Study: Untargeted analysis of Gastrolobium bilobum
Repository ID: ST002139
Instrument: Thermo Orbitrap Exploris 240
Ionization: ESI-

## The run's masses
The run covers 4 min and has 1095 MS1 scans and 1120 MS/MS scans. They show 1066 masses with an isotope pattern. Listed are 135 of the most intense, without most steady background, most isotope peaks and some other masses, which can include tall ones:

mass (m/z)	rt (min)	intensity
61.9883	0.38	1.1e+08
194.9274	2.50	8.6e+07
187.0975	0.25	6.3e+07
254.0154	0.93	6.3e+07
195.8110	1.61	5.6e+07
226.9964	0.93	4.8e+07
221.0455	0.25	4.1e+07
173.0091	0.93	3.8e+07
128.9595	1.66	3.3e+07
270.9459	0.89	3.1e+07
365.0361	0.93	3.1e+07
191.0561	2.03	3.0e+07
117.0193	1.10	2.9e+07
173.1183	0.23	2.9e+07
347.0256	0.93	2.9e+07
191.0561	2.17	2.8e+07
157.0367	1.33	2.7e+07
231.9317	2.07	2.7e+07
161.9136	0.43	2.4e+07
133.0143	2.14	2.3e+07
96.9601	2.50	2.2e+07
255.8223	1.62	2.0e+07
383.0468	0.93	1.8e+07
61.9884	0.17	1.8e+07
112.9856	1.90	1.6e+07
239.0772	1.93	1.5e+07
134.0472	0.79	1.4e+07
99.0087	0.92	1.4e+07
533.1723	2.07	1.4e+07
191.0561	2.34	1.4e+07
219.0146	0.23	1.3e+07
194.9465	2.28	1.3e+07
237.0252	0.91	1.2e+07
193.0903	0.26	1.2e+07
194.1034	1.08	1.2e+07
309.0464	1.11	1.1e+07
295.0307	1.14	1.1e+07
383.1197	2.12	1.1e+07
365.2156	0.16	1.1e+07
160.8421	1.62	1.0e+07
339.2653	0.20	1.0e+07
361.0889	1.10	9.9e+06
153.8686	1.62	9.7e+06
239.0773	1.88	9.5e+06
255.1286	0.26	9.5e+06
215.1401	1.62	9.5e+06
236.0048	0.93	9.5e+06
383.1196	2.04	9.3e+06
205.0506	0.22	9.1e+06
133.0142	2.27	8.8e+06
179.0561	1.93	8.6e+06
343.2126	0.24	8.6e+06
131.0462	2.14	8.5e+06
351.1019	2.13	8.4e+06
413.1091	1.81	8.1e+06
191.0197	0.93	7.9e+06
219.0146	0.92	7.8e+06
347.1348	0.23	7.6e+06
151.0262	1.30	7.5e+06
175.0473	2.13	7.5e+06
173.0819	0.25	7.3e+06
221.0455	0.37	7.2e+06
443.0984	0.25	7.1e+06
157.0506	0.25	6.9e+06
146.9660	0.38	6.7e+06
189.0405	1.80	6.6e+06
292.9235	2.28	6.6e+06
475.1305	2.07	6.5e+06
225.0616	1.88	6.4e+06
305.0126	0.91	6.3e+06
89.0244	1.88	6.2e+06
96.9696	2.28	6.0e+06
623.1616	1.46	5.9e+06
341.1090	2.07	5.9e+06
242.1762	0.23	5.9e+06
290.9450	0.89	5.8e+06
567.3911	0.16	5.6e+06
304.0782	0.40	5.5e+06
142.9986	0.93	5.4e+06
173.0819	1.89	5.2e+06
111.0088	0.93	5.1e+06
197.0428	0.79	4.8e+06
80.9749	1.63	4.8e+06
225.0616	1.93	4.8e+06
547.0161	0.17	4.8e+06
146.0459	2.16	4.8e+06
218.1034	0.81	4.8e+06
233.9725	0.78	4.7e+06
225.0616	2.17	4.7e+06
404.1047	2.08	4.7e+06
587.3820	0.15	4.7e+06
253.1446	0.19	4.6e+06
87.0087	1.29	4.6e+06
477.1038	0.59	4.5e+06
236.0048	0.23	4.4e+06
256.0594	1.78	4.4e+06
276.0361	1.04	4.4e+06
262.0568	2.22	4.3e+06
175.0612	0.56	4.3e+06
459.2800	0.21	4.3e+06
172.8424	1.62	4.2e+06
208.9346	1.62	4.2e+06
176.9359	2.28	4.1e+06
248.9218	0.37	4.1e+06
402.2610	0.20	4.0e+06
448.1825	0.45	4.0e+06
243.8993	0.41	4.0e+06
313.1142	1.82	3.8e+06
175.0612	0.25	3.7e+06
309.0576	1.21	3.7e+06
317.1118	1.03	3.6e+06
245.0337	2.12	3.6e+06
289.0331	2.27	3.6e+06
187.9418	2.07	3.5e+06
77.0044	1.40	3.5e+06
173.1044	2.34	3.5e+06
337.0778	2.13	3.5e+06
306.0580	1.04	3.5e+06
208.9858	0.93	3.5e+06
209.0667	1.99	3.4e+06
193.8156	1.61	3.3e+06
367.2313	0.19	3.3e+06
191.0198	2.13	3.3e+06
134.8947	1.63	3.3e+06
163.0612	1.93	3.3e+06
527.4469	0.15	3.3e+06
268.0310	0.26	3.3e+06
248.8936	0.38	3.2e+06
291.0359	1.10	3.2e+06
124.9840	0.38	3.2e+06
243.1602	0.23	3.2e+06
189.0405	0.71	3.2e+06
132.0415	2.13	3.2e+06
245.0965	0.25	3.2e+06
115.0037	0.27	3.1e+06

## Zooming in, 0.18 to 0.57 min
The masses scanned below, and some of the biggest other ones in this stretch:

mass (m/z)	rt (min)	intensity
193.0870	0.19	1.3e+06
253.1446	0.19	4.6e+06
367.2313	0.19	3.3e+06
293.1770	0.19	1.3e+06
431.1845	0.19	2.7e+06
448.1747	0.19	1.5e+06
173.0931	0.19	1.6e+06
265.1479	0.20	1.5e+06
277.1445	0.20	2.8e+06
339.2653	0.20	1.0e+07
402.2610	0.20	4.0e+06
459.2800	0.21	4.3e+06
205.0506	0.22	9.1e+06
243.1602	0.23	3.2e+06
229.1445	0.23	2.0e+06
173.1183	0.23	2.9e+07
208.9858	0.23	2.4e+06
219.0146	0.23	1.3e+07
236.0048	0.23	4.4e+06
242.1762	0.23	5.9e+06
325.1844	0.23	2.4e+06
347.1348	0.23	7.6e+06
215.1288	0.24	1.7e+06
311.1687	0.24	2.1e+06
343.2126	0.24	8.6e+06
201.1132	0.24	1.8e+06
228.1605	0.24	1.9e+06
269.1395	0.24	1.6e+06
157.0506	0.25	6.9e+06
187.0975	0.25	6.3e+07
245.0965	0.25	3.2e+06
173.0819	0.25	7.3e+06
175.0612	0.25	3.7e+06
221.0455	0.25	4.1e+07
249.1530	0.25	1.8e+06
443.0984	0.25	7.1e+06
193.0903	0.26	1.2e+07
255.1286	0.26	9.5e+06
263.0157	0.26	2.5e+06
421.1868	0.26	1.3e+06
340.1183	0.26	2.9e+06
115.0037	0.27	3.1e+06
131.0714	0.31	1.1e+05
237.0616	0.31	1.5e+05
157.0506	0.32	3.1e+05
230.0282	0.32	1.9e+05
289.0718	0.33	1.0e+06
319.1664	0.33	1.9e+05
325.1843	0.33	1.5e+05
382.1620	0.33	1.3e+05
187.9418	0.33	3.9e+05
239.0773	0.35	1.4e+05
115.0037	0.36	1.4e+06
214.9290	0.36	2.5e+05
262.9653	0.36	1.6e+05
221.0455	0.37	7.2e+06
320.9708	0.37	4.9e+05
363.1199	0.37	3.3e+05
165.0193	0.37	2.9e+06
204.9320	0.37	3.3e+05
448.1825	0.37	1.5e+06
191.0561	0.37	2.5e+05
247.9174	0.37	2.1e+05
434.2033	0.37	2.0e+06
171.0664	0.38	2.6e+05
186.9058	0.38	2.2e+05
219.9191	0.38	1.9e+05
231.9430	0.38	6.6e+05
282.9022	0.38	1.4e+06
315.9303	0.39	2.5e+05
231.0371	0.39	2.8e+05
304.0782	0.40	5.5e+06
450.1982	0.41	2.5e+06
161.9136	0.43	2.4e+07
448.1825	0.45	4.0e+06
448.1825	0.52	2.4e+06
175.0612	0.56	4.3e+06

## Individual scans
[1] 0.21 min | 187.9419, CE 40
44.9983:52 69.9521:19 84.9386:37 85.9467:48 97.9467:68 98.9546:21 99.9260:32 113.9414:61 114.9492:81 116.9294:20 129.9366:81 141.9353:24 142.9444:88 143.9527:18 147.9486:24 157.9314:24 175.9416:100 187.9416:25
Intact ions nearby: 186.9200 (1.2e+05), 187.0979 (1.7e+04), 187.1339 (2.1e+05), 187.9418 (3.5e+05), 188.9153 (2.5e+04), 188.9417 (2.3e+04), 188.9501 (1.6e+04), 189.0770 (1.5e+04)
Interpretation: Reads as inorganic or metal-containing ion.

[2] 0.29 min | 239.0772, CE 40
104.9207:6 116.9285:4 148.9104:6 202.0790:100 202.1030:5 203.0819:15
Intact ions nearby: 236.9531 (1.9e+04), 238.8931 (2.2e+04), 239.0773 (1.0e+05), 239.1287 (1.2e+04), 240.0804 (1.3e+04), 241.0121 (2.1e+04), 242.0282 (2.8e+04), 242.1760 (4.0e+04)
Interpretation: Tentative composition C8H15O8-. Some main peaks are unassigned, so the spectrum may be mixed.

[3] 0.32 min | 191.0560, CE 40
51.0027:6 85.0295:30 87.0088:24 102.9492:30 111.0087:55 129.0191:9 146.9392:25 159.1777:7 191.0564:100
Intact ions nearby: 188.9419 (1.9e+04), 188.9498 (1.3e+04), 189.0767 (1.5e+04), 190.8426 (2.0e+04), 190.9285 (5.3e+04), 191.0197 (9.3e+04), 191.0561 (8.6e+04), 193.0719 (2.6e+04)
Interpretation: Ion formula C7H11O6-; adduct and structure open. Class: Organooxygen compounds.
Fragment ions:
  85.0295 C4H5O2-
  87.0088 C3H3O3-
  111.0087 C5H3O3-
  129.0191 C5H5O4- (loss of C2H6O2)
  191.0564 C7H11O6- precursor

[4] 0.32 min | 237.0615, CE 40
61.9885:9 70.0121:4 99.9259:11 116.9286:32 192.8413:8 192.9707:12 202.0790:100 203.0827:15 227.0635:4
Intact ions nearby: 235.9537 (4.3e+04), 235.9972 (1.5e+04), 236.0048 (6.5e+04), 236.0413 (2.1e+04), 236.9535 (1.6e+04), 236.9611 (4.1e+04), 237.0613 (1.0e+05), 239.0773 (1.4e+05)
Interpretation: Ion formula C8H13O8-; adduct and structure open. This ion alone may not settle the call. Some main peaks are unassigned, so the spectrum may be mixed.

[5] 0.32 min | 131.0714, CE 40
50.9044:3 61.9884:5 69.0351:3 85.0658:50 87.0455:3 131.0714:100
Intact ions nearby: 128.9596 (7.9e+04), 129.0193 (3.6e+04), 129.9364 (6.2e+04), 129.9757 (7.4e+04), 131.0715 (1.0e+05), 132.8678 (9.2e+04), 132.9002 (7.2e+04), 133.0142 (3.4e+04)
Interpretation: Ion formula C6H11O3-; adduct and structure open.
Fragment ions:
  69.0351 C4H5O- (loss of C2H6O2)
  85.0658 C5H9O- (loss of CH2O2)
  87.0455 C4H7O2- (loss of C2H4O)
  131.0714 C6H11O3- precursor

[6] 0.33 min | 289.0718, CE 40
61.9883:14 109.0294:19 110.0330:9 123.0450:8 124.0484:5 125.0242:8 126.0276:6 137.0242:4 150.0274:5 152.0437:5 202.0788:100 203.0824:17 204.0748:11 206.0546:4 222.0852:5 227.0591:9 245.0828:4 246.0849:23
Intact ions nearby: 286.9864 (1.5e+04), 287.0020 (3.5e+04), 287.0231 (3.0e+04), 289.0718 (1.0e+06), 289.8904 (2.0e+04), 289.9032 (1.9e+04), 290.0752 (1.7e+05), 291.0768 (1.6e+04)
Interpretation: Tentative composition C15H13O6-. Some main peaks are unassigned, so the spectrum may be mixed.

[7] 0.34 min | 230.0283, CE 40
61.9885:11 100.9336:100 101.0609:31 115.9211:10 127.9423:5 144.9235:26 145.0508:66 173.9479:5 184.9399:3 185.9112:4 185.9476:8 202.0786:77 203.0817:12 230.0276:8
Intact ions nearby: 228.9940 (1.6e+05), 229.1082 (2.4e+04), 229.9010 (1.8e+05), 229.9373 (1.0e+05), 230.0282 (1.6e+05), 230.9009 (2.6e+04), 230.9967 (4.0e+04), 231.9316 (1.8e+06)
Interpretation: Unknown. The spectrum may be mixed.

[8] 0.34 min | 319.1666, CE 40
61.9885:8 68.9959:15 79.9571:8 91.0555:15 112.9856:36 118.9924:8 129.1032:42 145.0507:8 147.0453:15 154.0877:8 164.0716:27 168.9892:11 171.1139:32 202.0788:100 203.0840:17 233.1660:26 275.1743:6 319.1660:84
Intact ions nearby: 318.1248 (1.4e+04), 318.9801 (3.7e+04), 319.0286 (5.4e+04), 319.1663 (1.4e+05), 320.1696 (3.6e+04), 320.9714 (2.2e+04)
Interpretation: C17H23N2O4-; most likely C17H24N2O4 as [M-H]-. No structure assigned.
Fragment ions:
  91.0555 C7H7-
  129.1032 C6H13N2O-
  145.0507 C6H9O4-
  147.0453 C9H7O2-
  154.0877 C8H12NO2-
  164.0716 C9H10NO2-
  171.1139 C8H15N2O2-
  233.1660 C14H21N2O- (loss of C3H2O3)
  319.1660 C17H23N2O4- precursor
Structure candidates for C17H24N2O4 [M-H]-, most likely first:
  CC(=O)NC(CC(C)C)C(=O)NC(Cc1ccccc1)C(=O)O 45%
  other 55%

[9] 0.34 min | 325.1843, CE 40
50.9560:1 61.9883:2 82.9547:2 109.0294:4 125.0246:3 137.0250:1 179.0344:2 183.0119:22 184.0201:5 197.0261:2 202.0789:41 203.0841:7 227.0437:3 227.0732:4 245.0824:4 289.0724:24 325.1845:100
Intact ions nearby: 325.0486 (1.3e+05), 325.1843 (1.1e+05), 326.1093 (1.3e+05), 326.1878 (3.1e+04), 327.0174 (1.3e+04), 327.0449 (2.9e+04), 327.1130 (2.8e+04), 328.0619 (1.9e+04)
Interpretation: C18H29O3S-; most likely C18H30O3S as [M-H]-. No structure assigned. The spectrum may be mixed.

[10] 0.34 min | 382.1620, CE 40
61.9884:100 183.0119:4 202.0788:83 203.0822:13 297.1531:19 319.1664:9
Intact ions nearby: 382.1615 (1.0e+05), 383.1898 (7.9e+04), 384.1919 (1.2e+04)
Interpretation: Appears at about the same time as scan 8, and the two masses fit one molecule, C17H24N2O4, as [M-H]- there and [M+NO3]- here. Without that clue: Tentative formulas, best first: C17H24N3O7- 0.81.

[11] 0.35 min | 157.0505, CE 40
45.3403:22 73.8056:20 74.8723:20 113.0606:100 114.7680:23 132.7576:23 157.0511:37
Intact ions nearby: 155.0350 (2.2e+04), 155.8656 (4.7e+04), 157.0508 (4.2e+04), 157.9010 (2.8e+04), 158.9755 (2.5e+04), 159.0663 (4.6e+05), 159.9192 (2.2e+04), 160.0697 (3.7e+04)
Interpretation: Ion formula C7H9O4-; adduct and structure open. This ion alone may not settle the call.

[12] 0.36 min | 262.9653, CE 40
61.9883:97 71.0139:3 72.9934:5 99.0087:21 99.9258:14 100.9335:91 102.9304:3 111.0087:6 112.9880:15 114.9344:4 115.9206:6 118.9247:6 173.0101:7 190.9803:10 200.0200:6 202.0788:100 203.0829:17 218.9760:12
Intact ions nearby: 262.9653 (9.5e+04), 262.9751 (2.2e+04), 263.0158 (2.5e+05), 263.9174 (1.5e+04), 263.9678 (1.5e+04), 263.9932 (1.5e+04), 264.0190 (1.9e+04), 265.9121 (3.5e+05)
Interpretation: Not annotated. The spectrum may be mixed.

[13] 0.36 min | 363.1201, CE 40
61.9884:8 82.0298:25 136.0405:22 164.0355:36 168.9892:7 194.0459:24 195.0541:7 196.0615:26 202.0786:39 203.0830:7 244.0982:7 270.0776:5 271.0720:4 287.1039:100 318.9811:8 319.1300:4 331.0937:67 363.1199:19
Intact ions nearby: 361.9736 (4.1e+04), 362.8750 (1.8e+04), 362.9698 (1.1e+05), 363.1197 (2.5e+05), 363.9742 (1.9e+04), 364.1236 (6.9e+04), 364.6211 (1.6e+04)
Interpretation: C17H19N2O7-; most likely C17H20N2O7 as [M-H]-. No structure assigned.
Fragment ions:
  82.0298 C4H4NO-
  136.0405 C7H6NO2-
  164.0355 C8H6NO3-
  194.0459 C9H8NO4-
  196.0615 C9H10NO4-
  244.0982 C14H14NO3-
  270.0776 C15H12NO4- (loss of C2H7NO3)
  271.0720 C14H11N2O4- (loss of C3H8O3)
  287.1039 C15H15N2O4- (loss of C2H4O3)
  331.0937 C16H15N2O6- (loss of CH4O)
  363.1199 C17H19N2O7- precursor

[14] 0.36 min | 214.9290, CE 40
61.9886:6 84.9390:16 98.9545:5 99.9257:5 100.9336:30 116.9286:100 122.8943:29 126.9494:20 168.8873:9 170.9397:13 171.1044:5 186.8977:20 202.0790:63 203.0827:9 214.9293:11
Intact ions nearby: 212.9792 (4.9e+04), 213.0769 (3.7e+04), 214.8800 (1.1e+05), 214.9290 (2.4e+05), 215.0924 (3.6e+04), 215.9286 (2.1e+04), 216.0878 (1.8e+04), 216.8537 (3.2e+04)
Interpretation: Reads as inorganic or metal-containing ion.

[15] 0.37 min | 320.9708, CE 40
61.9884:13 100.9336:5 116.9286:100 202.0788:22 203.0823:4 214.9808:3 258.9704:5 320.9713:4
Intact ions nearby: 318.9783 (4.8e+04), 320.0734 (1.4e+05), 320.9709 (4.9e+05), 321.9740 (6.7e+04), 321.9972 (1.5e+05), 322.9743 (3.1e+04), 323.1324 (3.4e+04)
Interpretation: Reads as inorganic or metal-containing ion.

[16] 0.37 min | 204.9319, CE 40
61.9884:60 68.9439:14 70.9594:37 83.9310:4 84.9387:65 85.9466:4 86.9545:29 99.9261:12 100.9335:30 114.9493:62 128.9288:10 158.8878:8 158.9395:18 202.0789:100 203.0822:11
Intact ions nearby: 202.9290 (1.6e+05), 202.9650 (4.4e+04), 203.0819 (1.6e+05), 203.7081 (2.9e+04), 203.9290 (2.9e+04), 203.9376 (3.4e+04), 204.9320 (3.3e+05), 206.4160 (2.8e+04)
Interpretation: Reads as inorganic or metal-containing ion.

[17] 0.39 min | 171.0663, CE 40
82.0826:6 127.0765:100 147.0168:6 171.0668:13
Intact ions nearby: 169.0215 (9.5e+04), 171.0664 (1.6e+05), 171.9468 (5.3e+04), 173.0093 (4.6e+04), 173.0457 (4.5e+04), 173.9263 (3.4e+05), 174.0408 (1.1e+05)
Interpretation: C8H11O4-; most likely C8H12O4 as [M-H]-. No structure assigned.
Fragment ions:
  127.0765 C7H11O2- (loss of CO2)
  171.0668 C8H11O4- precursor
Structure candidates for C8H12O4 [M-H]-, most likely first:
  1,4-Cyclohexanedicarboxylic acid, O=C(O)C1CCC(C(=O)O)CC1 34%
  other 66%

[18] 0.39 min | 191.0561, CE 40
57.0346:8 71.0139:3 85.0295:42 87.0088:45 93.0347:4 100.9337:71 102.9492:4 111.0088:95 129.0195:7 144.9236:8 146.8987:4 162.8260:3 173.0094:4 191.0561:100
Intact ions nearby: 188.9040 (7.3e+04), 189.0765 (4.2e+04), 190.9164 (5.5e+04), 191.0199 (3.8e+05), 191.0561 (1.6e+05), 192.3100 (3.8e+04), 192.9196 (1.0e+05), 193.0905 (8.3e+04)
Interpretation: Ion formula C7H11O6-; adduct and structure open.
Fragment ions:
  57.0346 C3H5O-
  85.0295 C4H5O2-
  87.0088 C3H3O3-
  111.0088 C5H3O3-
  129.0195 C5H5O4- (loss of C2H6O2)
  191.0561 C7H11O6- precursor

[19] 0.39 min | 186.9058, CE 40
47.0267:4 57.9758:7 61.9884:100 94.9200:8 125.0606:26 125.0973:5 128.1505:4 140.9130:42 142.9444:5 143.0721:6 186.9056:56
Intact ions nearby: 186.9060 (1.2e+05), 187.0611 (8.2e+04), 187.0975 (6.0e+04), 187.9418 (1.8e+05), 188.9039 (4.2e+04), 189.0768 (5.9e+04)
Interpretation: Reads as inorganic or metal-containing ion. The spectrum may be mixed.

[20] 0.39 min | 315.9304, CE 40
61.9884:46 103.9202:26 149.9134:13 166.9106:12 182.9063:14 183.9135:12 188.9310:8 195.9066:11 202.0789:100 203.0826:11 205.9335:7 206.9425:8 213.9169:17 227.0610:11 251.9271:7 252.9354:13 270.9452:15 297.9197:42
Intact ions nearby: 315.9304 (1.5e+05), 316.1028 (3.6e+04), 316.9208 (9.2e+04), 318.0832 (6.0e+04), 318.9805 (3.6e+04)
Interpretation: Reads as inorganic or metal-containing ion.

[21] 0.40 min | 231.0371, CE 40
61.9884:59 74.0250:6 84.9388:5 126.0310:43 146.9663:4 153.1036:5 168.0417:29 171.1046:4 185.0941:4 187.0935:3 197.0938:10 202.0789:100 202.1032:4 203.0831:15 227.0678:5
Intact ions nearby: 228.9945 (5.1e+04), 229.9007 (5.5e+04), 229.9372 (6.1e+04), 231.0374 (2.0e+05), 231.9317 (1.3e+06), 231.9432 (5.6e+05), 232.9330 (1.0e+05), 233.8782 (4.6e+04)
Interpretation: Small ions: 168.0417 C6H6N3O3-, 74.0250 C2H4NO2-.

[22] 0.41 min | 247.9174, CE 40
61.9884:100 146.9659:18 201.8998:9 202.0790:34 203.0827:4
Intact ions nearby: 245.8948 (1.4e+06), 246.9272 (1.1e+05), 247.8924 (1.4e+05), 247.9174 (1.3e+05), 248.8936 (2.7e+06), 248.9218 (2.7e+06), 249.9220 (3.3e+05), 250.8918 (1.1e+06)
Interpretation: Probably not a sample metabolite as such: salt cluster ion, N3O9NaK-. The spectrum may be mixed.

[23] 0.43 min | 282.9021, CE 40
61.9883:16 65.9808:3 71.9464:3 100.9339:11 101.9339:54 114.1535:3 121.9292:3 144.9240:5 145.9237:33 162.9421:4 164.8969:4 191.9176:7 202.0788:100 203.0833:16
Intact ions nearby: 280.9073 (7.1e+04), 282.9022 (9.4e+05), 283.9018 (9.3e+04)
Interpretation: Reads as inorganic or metal-containing ion. A better scan would help confirm this.

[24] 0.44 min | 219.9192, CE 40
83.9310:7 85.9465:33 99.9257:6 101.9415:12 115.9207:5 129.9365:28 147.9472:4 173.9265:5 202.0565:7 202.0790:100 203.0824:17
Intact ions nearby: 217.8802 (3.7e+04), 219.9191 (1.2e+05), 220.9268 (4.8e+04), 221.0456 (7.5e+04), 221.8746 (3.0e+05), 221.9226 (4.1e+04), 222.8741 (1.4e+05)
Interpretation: Reads as inorganic or metal-containing ion.

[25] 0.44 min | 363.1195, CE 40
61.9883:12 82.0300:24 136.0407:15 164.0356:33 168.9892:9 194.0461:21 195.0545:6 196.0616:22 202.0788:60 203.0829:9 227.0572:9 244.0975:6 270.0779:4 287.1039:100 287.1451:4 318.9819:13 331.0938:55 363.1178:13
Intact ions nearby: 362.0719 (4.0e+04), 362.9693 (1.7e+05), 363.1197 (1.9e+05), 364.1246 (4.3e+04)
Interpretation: Ion formula C17H19N2O7-; adduct and structure open.
Fragment ions:
  82.0300 C4H4NO-
  136.0407 C7H6NO2-
  164.0356 C8H6NO3-
  194.0461 C9H8NO4-
  196.0616 C9H10NO4-
  244.0975 C14H14NO3-
  270.0779 C15H12NO4- (loss of C2H7NO3)
  287.1039 C15H15N2O4- (loss of C2H4O3)
  331.0938 C16H15N2O6- (loss of CH4O)
  363.1178 C17H19N2O7- precursor

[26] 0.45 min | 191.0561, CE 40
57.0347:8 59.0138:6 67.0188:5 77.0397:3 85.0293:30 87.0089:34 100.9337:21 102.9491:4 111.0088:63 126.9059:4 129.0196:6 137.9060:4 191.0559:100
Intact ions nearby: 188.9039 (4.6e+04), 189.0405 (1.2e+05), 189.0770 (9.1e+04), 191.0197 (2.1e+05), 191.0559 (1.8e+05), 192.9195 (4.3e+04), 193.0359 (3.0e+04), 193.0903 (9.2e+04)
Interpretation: Ion formula C7H11O6-; adduct and structure open.
Fragment ions:
  57.0347 C3H5O-
  59.0138 C2H3O2-
  67.0188 C4H3O-
  77.0397 C6H5-
  85.0293 C4H5O2-
  87.0089 C3H3O3-
  111.0088 C5H3O3-
  129.0196 C5H5O4- (loss of C2H6O2)
  191.0559 C7H11O6- precursor

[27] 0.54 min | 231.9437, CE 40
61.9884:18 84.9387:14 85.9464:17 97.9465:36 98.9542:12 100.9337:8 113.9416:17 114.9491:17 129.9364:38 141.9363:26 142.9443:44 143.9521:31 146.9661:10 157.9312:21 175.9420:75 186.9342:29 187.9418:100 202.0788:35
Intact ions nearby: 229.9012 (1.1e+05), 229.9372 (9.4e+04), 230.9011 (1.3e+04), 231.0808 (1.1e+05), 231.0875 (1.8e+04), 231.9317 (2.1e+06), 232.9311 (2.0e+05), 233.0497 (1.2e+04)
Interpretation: Reads as inorganic or metal-containing ion. The spectrum may be mixed.

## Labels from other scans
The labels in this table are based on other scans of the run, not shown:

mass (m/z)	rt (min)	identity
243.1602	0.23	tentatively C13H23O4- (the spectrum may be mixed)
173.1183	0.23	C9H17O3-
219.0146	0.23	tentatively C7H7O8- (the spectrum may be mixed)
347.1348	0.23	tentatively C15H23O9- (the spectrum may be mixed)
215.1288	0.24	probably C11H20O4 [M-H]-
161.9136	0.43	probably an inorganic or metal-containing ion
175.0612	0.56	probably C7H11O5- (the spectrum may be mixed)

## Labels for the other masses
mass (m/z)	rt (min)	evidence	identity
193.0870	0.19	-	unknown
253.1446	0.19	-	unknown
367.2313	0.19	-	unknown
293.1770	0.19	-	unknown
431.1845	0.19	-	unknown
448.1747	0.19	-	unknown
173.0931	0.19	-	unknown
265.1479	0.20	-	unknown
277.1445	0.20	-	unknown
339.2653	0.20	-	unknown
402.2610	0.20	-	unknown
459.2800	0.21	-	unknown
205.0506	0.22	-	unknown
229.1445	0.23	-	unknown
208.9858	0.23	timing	probably [M+Cl]- of the molecule that gives 219.0146 (tentatively C6H6O6)
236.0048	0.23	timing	probably [M+NO3]- of the molecule that gives 219.0146 (tentatively C6H6O6)
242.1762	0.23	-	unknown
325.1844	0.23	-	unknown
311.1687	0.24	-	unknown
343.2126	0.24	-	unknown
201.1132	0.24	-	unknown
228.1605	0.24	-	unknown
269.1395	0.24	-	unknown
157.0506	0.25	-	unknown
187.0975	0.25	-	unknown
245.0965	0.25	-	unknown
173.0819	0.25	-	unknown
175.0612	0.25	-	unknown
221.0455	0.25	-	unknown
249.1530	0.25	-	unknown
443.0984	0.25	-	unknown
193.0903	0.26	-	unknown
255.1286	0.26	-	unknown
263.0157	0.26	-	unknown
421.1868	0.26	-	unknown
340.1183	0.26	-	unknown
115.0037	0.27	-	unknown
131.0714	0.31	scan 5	C6H11O3-
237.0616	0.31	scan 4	probably C8H13O8- (the spectrum may be mixed)
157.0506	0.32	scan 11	probably C7H9O4-
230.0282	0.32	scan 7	unknown
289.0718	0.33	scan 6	tentatively C15H13O6- (the spectrum may be mixed)
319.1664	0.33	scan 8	probably C17H24N2O4 [M-H]-
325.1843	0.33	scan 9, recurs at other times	probably C18H30O3S [M-H]- (the spectrum may be mixed) (perhaps background, or a peak's tail)
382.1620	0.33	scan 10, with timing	probably [M+NO3]- of the molecule that gives 319.1664 (C17H24N2O4)
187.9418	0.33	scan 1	probably an inorganic or metal-containing ion
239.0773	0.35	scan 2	tentatively C8H15O8- (the spectrum may be mixed)
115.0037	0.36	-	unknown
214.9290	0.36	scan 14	probably an inorganic or metal-containing ion
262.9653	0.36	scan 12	unknown
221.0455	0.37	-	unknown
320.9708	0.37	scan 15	probably an inorganic or metal-containing ion
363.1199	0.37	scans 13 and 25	probably C17H20N2O7 [M-H]-
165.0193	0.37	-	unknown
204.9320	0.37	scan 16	probably an inorganic or metal-containing ion
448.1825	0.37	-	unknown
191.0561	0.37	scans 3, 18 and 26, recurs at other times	C7H11O6- (perhaps background, or a peak's tail)
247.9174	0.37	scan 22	probably a salt cluster ion
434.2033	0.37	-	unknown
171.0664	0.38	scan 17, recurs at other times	probably C8H12O4 [M-H]- (perhaps background, or a peak's tail)
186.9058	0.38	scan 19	probably an inorganic or metal-containing ion
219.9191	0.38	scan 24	probably an inorganic or metal-containing ion
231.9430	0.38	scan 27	probably an inorganic or metal-containing ion
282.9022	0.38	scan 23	probably an inorganic or metal-containing ion
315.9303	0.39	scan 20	probably an inorganic or metal-containing ion
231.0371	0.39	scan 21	unknown
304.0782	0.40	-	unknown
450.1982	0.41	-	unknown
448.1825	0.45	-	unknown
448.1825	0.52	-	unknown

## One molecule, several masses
- At 0.23 min, 3 masses probably come from one molecule, C6H6O6: 219.0146 [M+HCOO]-, 208.9858 [M+Cl]- and 236.0048 [M+NO3]-.
- At 0.33 min, 2 masses probably come from one molecule, C17H24N2O4: 319.1664 [M-H]- and 382.1620 [M+NO3]-.